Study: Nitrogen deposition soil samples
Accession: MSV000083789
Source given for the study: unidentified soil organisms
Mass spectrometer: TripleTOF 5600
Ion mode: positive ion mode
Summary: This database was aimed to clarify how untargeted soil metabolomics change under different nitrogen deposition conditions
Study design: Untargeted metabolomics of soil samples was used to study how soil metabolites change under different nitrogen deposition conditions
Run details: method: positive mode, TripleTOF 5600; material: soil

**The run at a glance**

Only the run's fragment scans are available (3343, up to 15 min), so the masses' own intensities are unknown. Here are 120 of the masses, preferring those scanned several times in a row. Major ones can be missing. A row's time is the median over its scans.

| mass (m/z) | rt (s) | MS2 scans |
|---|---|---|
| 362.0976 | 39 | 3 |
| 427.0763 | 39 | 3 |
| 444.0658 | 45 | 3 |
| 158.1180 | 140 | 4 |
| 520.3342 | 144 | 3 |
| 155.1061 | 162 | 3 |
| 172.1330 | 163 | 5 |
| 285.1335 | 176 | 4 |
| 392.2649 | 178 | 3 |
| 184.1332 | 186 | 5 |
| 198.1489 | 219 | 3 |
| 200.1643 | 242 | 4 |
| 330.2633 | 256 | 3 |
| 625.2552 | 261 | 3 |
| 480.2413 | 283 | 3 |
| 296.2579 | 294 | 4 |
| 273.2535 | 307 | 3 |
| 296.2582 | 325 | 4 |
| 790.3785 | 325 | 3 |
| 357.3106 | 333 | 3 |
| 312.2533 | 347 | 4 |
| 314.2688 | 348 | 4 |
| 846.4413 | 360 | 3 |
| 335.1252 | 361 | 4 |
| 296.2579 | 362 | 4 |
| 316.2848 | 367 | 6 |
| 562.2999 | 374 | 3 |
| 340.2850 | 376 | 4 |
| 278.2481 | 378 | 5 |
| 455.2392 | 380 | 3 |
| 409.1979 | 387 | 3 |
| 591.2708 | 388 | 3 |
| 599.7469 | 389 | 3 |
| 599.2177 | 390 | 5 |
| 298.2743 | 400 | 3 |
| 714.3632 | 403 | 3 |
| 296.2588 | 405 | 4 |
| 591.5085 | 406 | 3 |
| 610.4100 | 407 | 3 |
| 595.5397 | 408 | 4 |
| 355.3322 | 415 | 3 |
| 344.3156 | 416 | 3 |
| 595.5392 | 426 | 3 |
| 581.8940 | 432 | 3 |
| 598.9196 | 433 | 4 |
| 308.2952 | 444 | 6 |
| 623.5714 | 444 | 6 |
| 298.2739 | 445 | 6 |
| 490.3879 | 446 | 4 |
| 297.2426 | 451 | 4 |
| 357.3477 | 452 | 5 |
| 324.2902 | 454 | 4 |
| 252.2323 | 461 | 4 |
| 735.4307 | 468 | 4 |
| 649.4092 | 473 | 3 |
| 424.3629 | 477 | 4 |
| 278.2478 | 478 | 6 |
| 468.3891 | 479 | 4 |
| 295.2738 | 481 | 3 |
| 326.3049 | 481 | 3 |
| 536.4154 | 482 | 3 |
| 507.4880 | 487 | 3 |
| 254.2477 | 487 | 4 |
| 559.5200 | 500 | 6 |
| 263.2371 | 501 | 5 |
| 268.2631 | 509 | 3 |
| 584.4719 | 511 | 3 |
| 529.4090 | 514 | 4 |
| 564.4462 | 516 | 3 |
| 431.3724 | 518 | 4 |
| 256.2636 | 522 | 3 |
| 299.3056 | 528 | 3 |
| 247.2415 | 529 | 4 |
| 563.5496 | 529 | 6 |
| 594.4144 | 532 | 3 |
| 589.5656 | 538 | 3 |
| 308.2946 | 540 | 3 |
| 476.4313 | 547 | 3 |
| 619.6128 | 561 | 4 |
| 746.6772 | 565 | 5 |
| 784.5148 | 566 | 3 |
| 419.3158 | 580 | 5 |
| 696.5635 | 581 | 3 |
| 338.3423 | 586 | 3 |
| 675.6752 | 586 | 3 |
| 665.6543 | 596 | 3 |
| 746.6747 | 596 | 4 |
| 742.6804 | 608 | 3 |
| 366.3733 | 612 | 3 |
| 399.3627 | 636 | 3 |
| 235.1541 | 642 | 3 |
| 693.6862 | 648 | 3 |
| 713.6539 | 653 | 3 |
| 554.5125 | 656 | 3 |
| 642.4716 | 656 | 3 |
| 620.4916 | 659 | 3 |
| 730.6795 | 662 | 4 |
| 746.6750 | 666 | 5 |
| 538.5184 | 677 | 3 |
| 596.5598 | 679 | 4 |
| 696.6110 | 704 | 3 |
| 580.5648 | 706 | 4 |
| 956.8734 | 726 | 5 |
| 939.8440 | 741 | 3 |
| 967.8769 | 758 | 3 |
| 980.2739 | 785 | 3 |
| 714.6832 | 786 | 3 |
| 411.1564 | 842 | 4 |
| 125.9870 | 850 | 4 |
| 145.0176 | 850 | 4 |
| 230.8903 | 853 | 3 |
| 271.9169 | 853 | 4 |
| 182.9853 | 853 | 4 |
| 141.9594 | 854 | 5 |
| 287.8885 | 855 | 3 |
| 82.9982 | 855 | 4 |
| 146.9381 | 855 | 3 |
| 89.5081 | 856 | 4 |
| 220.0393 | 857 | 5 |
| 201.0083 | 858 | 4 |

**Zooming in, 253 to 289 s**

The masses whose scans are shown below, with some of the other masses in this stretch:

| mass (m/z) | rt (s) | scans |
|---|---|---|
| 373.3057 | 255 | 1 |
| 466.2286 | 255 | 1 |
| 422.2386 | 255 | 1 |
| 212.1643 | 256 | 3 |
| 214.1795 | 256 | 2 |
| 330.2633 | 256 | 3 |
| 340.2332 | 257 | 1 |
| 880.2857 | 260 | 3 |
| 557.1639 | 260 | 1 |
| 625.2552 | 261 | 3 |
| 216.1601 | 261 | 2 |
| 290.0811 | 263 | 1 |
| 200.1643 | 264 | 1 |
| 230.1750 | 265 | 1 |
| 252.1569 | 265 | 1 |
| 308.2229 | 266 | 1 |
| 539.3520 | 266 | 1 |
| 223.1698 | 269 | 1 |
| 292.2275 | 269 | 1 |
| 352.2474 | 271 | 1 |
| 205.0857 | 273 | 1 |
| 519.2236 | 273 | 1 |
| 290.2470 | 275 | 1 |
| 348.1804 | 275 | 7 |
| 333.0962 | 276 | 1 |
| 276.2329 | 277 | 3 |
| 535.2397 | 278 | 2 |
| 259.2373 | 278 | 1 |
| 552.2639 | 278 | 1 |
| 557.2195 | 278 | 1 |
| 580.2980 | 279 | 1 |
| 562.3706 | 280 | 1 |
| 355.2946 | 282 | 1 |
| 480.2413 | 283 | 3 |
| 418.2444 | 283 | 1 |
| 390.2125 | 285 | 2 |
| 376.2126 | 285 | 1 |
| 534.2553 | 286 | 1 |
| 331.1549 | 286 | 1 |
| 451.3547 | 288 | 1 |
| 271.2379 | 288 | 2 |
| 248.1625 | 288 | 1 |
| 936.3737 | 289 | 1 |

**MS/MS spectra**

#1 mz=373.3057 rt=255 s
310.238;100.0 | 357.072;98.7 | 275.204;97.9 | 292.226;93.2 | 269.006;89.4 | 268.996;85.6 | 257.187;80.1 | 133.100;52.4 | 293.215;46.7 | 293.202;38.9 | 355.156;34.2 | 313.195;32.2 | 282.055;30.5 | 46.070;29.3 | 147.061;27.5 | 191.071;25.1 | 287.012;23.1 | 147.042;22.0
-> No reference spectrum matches. No confident formula.

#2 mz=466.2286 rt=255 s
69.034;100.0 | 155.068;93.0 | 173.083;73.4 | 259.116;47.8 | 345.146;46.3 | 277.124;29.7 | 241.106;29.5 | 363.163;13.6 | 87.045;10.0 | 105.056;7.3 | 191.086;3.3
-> Ion formula C20H36NO11+; adduct and structure open. This scan alone may not settle the call.

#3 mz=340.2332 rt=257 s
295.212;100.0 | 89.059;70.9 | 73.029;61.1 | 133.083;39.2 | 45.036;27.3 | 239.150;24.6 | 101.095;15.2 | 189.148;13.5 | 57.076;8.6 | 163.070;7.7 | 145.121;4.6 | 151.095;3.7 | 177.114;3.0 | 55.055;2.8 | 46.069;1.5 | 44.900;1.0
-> Ion C15H34NO7+, likely [M+NH4]+ of C15H30O7; structure open. Confidence 0.92.
Candidates for C15H30O7 [M+NH4]+, with the chance of each: 23% CCCCOCCOCCOCCOCCOCCOC=O (in silico) | 77% not listed
Peak formulas, by exact mass: 73.029: C3H5O2+ | 89.059: C4H9O2+ | 101.095: C6H13O+ | 189.148: C10H21O3+ | 239.150: C10H23O6+ | 295.212: C14H31O6+

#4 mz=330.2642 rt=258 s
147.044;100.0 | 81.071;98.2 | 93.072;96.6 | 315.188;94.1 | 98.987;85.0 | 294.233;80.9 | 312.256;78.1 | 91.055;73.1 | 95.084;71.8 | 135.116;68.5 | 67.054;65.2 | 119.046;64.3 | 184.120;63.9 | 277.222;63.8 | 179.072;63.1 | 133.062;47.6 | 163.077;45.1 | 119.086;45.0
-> Ion formula C18H36NO4+; adduct and structure open.

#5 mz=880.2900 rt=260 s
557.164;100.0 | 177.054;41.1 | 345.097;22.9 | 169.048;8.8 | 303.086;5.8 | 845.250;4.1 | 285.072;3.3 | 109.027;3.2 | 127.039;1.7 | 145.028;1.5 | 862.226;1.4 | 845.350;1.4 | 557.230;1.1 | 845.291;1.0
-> [M+NH4]+ of C40H46O21; a weak lead is COc1cc(C=CC(=O)OCC2OC(COC(C)=O)(OC3OC(COC(C)=O)C(OC(C)=O)C(O)C3OC(C)=O)C(OC(=O)C=Cc3ccc(O)c(OC)c3)C2O)ccc1O or something close to it. Confidence 0.54.
Peak formulas, by exact mass: 177.054: C10H9O3+ | 303.086: C16H15O6+ | 345.097: C18H17O7+ | 557.164: C28H29O12+ | 845.250: C40H45O20+

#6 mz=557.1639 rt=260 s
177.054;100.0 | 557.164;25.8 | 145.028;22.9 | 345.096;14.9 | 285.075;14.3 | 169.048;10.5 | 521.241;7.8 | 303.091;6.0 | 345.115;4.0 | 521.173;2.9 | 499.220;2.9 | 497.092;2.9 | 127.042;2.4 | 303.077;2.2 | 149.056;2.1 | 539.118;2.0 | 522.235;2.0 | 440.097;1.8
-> Ion formula C28H29O12+; adduct and structure open. Confidence 0.91.
Peak formulas, by exact mass: 145.028: C9H5O2+ | 177.054: C10H9O3+ | 285.075: C16H13O5+ | 303.091: C9H19O11+ | 345.096: C18H17O7+ | 557.164: precursor

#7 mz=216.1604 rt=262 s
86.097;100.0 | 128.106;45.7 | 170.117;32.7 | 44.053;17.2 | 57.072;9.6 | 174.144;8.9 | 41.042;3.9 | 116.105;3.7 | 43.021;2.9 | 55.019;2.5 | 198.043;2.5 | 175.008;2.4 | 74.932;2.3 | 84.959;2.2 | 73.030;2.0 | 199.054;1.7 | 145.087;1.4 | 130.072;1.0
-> Level 2: Ethyl 3-(N-butylacetamido)propionate | C11H21NO3 | [M+H]+ | O=C(C)N(CCCC)CCC(=O)OCC.
Peak formulas, by exact mass: 86.097: C5H12N+ | 128.106: C7H14NO+ from *CN(CCCC)C(C)=O | 170.117: C9H16NO2+

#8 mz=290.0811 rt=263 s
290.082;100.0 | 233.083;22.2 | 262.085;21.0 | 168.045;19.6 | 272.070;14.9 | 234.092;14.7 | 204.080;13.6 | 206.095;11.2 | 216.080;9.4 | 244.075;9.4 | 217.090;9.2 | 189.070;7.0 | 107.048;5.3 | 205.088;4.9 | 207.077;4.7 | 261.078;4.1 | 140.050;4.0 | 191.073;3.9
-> Ion C18H12NO3+, likely [M+H]+ of C18H11NO3; structure open. Confidence 0.95.
Candidates for C18H11NO3 [M+H]+, with the chance of each: 22% O=C1C(=O)c2c([nH]c3ccccc23)C1=Cc1ccc(O)cc1 | 3% 6-hydroxy-4-(1H-indol-3-yl)naphthalene-1,2-dione, O=C1C=C(c2c[nH]c3ccccc23)c2cc(O)ccc2C1=O | 75% not listed
Peak formulas, by exact mass: 140.050: C10H6N+ | 168.045: C11H6NO+ | 189.070: C15H9+ | 191.073: C14H9N+• | 204.080: C15H10N+ | 205.088: C15H11N+• | 206.095: C15H12N+ | 216.080: C16H10N+ | 217.090: C16H11N+• | 233.083: C16H11NO+• | 234.092: C16H12NO+ | 244.075: C17H10NO+ | 261.078: C17H11NO2+• | 262.085: C17H12NO2+ | 272.070: C18H10NO2+ | 290.082: precursor

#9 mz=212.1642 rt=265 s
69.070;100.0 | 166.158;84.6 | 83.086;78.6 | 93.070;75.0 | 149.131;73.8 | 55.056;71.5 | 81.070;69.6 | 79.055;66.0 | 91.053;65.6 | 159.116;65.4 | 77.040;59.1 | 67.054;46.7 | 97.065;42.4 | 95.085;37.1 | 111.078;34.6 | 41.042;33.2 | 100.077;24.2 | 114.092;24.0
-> Ion formula C12H22NO2+; adduct and structure open. Confidence 1.00.
Peak formulas, by exact mass: 67.054: C5H7+ | 69.070: C5H9+ | 79.055: C6H7+ | 81.070: C6H9+ | 83.086: C6H11+ | 91.053: C7H7+ | 93.070: C7H9+ | 95.085: C7H11+ | 97.065: C6H9O+ | 114.092: C6H12NO+ | 159.116: C12H15+ | 166.158: C11H20N+

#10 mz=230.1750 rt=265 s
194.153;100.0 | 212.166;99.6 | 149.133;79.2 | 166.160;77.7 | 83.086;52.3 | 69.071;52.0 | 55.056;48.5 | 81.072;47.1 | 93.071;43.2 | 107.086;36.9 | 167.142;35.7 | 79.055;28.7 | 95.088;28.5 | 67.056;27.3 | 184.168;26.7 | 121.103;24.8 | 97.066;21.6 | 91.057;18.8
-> Ion C12H24NO3+, likely [M+H]+ of C12H23NO3; structure open. Confidence 0.99. Likely class: Fatty Acyls.
Candidates for C12H23NO3 [M+H]+, with the chance of each: 20% 12-amino-12-oxododecanoic acid, NC(=O)CCCCCCCCCCC(=O)O (in silico) | 80% not listed
Peak formulas, by exact mass: 69.071: C5H9+ | 79.055: C6H7+ | 83.086: C6H11+ | 107.086: C8H11+ | 149.133: C11H17+ | 166.160: C11H20N+ | 194.153: C12H20NO+ | 212.166: C12H22NO2+

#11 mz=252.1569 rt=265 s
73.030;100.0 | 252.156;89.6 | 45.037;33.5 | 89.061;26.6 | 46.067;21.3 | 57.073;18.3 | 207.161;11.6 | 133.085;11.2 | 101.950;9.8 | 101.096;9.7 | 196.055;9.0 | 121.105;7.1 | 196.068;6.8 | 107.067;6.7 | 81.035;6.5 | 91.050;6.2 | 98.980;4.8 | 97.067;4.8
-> Comes out with scan 10, and together they fit one molecule, C12H23NO3, as [M+H]+ there and [M+Na]+ here. The ion is then C12H23NNaO3+.

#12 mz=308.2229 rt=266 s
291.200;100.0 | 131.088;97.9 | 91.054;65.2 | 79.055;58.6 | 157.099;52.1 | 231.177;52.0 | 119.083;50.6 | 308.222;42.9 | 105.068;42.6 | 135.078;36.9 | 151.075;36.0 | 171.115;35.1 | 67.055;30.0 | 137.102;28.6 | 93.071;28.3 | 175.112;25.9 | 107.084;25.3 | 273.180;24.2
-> Ion formula C18H30NO3+; adduct and structure open. Much of the strong signal is not assigned to this ion.

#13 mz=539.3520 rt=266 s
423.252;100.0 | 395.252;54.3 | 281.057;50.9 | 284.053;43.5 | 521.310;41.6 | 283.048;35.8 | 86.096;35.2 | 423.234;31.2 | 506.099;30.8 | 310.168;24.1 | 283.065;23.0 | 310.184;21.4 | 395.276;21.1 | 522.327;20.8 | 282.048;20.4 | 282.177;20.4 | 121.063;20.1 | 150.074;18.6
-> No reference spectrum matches. No confident formula. Precursor loses NH3 to 522.327. Small ions: 86.096 C5H12N+.

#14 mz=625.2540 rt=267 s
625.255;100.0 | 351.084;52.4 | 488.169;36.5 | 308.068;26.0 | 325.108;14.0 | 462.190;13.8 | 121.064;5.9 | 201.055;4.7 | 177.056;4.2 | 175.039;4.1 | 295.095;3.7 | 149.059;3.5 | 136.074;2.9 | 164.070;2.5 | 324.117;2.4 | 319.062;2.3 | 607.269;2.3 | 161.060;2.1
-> [M+H]+ of C36H36N2O8; probably Grossamide or its isomer, COc1cc(C2Oc3c(OC)cc(C=CC(=O)NCCc4ccc(O)cc4)cc3C2C(=O)NCCc2ccc(O)cc2)ccc1O or a near isomer. Confidence 0.82.
Candidates for C36H36N2O8 [M+H]+, with the chance of each: 35% Grossamide or its isomer, COc1cc(C2Oc3c(OC)cc(C=CC(=O)NCCc4ccc(O)cc4)cc3C2C(=O)NCCc2ccc(O)cc2)ccc1O | 5% COc1cc(C=C(C(=O)NCCc2ccc(O)cc2)C(=Cc2ccc(O)c(OC)c2)C(=O)NCCc2ccc(O)cc2)ccc1O | 3% COc1cc(O)cc(C2Oc3c(OC)cc(C=CC(=O)NCCc4ccc(O)cc4)cc3C2C(=O)NCCc2ccc(O)cc2)c1 | 57% not listed
Peak formulas, by exact mass: 121.064: C8H9O+ | 149.059: C9H9O2+ | 164.070: C9H10NO2+ | 175.039: C10H7O3+ | 177.056: C10H9O3+ | 201.055: C12H9O3+ | 308.068: C18H12O5+• | 325.108: C19H17O5+ | 351.084: C15H15N2O8+ | 462.190: C27H28NO6+ | 488.169: C28H26NO7+ | 625.255: precursor

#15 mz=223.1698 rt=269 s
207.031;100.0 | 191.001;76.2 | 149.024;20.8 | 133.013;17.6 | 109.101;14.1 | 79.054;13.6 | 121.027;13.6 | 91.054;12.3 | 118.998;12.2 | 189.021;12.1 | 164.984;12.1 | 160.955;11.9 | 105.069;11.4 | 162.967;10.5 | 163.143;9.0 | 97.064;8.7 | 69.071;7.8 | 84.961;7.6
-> Ion C14H23O2+, likely [M+H]+ of C14H22O2; structure open. Much of the strong signal is not assigned to this ion.

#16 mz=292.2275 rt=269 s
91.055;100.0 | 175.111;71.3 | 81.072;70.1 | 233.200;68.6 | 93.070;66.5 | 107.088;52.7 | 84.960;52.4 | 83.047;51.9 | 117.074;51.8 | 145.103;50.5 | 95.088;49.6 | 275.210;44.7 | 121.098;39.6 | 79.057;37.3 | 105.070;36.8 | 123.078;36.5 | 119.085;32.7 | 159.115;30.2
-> Ion formula C18H30NO2+; adduct and structure open. Much of the strong signal is not assigned to this ion.

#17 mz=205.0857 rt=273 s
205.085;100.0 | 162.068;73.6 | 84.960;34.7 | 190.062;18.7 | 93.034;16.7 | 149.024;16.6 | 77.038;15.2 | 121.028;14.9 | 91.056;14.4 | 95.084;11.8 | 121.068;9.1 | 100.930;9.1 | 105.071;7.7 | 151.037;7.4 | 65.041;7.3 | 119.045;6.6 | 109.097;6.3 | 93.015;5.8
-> Ion C12H13O3+, likely [M+H]+ of C12H12O3; structure open. Confidence 0.70.
Peak formulas, by exact mass: 77.038: C6H5+ | 93.034: C6H5O+ | 105.071: C8H9+ | 121.028: C7H5O2+ | 149.024: C8H5O3+ | 162.068: C10H10O2+• | 190.062: C11H10O3+• | 205.085: precursor

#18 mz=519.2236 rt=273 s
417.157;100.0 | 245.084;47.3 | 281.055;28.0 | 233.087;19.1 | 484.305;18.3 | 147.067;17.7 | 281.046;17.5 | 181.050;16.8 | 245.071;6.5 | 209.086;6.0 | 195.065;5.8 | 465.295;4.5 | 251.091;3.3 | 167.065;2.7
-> Tentative composition C28H31N4O6+. Confidence 0.81.
Peak formulas, by exact mass: 147.067: C7H7N4+ | 195.065: C10H11O4+ | 233.087: C7H13N4O5+ | 245.071: C16H9N2O+ | 281.055: C15H9N2O4+ | 417.157: C23H21N4O4+

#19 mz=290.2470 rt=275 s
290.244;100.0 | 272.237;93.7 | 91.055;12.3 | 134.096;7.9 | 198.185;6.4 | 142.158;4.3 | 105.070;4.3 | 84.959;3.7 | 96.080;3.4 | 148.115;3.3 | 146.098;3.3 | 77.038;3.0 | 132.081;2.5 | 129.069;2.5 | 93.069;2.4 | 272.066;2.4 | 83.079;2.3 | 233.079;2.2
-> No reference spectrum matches. Ranked ion formulas (unconfirmed): C19H32NO+ 0.95. The first would be C19H31NO as [M+H]+. Under C19H32NO+: fragment formulas: 272.237 C19H30N+, 198.185 C12H24NO+, 134.096 C9H12N+, 105.070 C8H9+, 91.055 C7H7+. Precursor loses H2O to 272.237.

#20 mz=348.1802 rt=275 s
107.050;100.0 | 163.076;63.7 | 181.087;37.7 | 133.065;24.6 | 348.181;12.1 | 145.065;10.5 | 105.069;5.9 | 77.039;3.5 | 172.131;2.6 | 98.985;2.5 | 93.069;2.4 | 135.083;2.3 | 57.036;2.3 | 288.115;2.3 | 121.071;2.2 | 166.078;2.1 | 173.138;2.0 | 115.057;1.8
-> Tentatively OCC(O)COc1ccc(Cc2ccc(OCC3CO3)cc2)cc1 (C19H22O5, [M+NH4]+). Confidence 0.61.
Candidates for C19H22O5 [M+NH4]+, with the chance of each: 61% OCC(O)COc1ccc(Cc2ccc(OCC3CO3)cc2)cc1 | 39% not listed
Peak formulas, by exact mass: 105.069: C8H9+ | 107.050: C7H7O+ | 133.065: C9H9O+ | 145.065: C10H9O+ | 163.076: C10H11O2+ | 181.087: C10H13O3+ | 348.181: precursor

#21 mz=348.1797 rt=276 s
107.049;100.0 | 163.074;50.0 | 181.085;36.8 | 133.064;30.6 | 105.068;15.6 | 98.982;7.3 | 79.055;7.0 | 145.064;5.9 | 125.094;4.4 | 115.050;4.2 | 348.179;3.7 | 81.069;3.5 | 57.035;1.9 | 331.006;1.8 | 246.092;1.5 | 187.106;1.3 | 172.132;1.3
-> Tentatively OCC(O)COc1ccc(Cc2ccc(OCC3CO3)cc2)cc1 (C19H22O5, [M+NH4]+). Confidence 0.61.
Candidates for C19H22O5 [M+NH4]+, with the chance of each: 61% OCC(O)COc1ccc(Cc2ccc(OCC3CO3)cc2)cc1 | 39% not listed
Peak formulas, by exact mass: 79.055: C6H7+ | 107.049: C7H7O+ | 133.064: C9H9O+ | 145.064: C10H9O+ | 181.085: C10H13O3+ | 348.179: precursor

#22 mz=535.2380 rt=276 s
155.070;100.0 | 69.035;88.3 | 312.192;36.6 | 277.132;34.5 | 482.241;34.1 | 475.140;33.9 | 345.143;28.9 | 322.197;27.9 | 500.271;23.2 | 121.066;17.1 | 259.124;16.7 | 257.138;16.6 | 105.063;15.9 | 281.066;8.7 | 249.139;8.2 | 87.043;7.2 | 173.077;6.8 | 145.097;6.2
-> Tentative composition C24H39O13+. Another ion of the same compound would help confirm this.

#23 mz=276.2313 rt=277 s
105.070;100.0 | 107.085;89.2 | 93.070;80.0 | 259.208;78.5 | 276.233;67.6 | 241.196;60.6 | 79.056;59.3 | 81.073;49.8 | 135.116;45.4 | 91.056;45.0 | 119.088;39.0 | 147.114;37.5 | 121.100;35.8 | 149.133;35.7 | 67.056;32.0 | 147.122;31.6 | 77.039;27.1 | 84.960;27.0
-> Tentative composition C18H30NO+. This scan alone may not settle the call.

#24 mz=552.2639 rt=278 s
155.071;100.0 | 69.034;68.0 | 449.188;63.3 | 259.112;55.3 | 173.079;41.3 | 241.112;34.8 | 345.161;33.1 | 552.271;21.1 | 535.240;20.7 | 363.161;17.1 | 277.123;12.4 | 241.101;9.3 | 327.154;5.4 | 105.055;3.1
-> Ion formula C24H42NO13+; adduct and structure open. This scan alone may not settle the call. Confidence 0.97.
Peak formulas, by exact mass: 69.034: C4H5O+ | 155.071: C8H11O3+ | 241.101: C19H13+ | 259.112: C19H15O+ | 277.123: C19H17O2+ | 449.188: C19H31NO11+• | 535.240: C24H39O13+ | 552.271: precursor

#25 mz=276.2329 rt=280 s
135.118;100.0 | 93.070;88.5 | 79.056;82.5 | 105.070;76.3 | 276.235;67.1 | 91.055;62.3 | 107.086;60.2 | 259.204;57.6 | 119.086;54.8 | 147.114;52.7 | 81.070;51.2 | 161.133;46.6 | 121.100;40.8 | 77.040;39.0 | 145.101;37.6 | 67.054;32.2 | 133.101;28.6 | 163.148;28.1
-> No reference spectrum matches. No confident formula. Small ions: 163.148 C12H19+, 161.133 C12H17+, 145.101 C11H13+, 135.118 C10H15+, 133.101 C10H13+, 119.086 C9H11+, 107.086 C8H11+, 105.070 C8H9+, 93.070 C7H9+, 91.055 C7H7+, 81.070 C6H9+, 77.040 C6H5+, 67.054 C5H7+.

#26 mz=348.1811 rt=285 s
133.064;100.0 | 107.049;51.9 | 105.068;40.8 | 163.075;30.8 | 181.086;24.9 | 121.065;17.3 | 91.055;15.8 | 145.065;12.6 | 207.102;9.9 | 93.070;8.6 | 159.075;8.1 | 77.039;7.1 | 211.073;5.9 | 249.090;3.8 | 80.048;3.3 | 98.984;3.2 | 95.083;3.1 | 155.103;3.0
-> Ion C19H26NO5+, likely [M+NH4]+ of C19H22O5; structure open. Confidence 0.74.
Candidates for C19H22O5 [M+NH4]+, with the chance of each: 9% OCC(O)COc1ccc(Cc2ccc(OCC3CO3)cc2)cc1 | 6% OCC(O)COc1ccccc1Cc1ccccc1OCC1CO1 | 5% OCC(O)COc1ccccc1Cc1ccc(OCC2CO2)cc1 | 80% not listed
Peak formulas, by exact mass: 77.039: C6H5+ | 91.055: C7H7+ | 93.070: C7H9+ | 107.049: C7H7O+ | 121.065: C8H9O+ | 133.064: C9H9O+ | 145.065: C10H9O+ | 163.075: C10H11O2+ | 181.086: C10H13O3+ | 207.102: C12H15O3+

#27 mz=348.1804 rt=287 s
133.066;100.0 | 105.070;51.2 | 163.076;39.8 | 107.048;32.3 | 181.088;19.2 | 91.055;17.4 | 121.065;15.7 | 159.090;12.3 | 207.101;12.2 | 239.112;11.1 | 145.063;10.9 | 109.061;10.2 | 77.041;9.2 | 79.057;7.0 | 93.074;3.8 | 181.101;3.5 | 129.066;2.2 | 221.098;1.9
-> Ion C19H26NO5+, likely [M+NH4]+ of C19H22O5; structure open. Confidence 0.73.
Candidates for C19H22O5 [M+NH4]+, with the chance of each: 9% OCC(O)COc1ccc(Cc2ccc(OCC3CO3)cc2)cc1 | 6% OCC(O)COc1ccccc1Cc1ccccc1OCC1CO1 | 5% OCC(O)COc1ccccc1Cc1ccc(OCC2CO2)cc1 | 80% not listed
Peak formulas, by exact mass: 91.055: C7H7+ | 105.070: C8H9+ | 121.065: C8H9O+ | 133.066: C9H9O+ | 163.076: C10H11O2+ | 181.088: C13H11N+• | 207.101: C12H15O3+

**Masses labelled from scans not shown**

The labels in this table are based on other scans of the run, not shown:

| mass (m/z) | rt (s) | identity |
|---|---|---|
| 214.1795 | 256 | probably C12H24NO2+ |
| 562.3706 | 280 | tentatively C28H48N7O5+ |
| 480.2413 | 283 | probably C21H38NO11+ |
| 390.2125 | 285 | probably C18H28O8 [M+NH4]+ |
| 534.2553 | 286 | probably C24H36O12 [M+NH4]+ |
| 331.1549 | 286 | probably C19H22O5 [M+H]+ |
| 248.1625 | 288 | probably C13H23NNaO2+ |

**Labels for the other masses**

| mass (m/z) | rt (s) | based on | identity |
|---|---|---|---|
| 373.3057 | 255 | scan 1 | not assigned |
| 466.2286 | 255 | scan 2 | probably C20H36NO11+ |
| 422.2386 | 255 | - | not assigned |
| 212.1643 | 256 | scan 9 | C12H22NO2+ |
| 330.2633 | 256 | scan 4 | probably C18H36NO4+ |
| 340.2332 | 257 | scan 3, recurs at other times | probably C15H30O7 [M+NH4]+ (perhaps background, or a peak's tail) |
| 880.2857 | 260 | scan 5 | tentatively COc1cc(C=CC(=O)OCC2OC(COC(C)=O)(OC3OC(COC(C)=O)C(OC(C)=O)C(O)C3OC(C)=O)C(OC(=O)C=Cc3ccc(O)c(OC)c3)C2O)ccc1O or an isomer, C40H46O21 [M+NH4]+ |
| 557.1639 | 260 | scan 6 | C28H29O12+ |
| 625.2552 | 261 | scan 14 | likely Grossamide or its isomer, C36H36N2O8 [M+H]+ |
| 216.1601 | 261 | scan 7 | putatively Ethyl 3-(N-butylacetamido)propionate, C11H21NO3 [M+H]+ |
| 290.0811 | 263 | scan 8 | probably C18H11NO3 [M+H]+ |
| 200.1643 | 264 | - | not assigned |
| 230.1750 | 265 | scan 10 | probably C12H23NO3 [M+H]+ |
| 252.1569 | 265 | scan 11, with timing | probably [M+Na]+ of the molecule that gives 230.1750 (C12H23NO3) |
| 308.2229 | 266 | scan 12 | probably C18H30NO3+ (the spectrum may be mixed) |
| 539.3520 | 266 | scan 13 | not assigned |
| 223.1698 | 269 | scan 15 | probably C14H22O2 [M+H]+ (the spectrum may be mixed) |
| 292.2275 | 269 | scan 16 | probably C18H30NO2+ (the spectrum may be mixed) |
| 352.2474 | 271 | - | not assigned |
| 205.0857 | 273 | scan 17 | probably C12H12O3 [M+H]+ |
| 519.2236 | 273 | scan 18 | tentatively C28H31N4O6+ |
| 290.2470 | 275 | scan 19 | not assigned |
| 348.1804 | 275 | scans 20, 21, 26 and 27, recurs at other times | tentatively OCC(O)COc1ccc(Cc2ccc(OCC3CO3)cc2)cc1, C19H22O5 [M+NH4]+ (perhaps background, or a peak's tail) |
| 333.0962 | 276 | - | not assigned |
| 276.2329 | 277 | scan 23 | tentatively C18H30NO+ |
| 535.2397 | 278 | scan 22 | tentatively C24H39O13+ |
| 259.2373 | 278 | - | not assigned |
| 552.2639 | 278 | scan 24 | probably C24H42NO13+ |
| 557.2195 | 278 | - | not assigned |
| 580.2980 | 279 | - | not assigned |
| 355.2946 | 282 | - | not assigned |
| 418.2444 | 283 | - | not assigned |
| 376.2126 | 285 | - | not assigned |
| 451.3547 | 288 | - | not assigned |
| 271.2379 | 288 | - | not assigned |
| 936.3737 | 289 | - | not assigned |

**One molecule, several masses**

- At 265 s, 2 masses probably come from one molecule, C12H23NO3: 230.1750 [M+H]+ and 252.1569 [M+Na]+.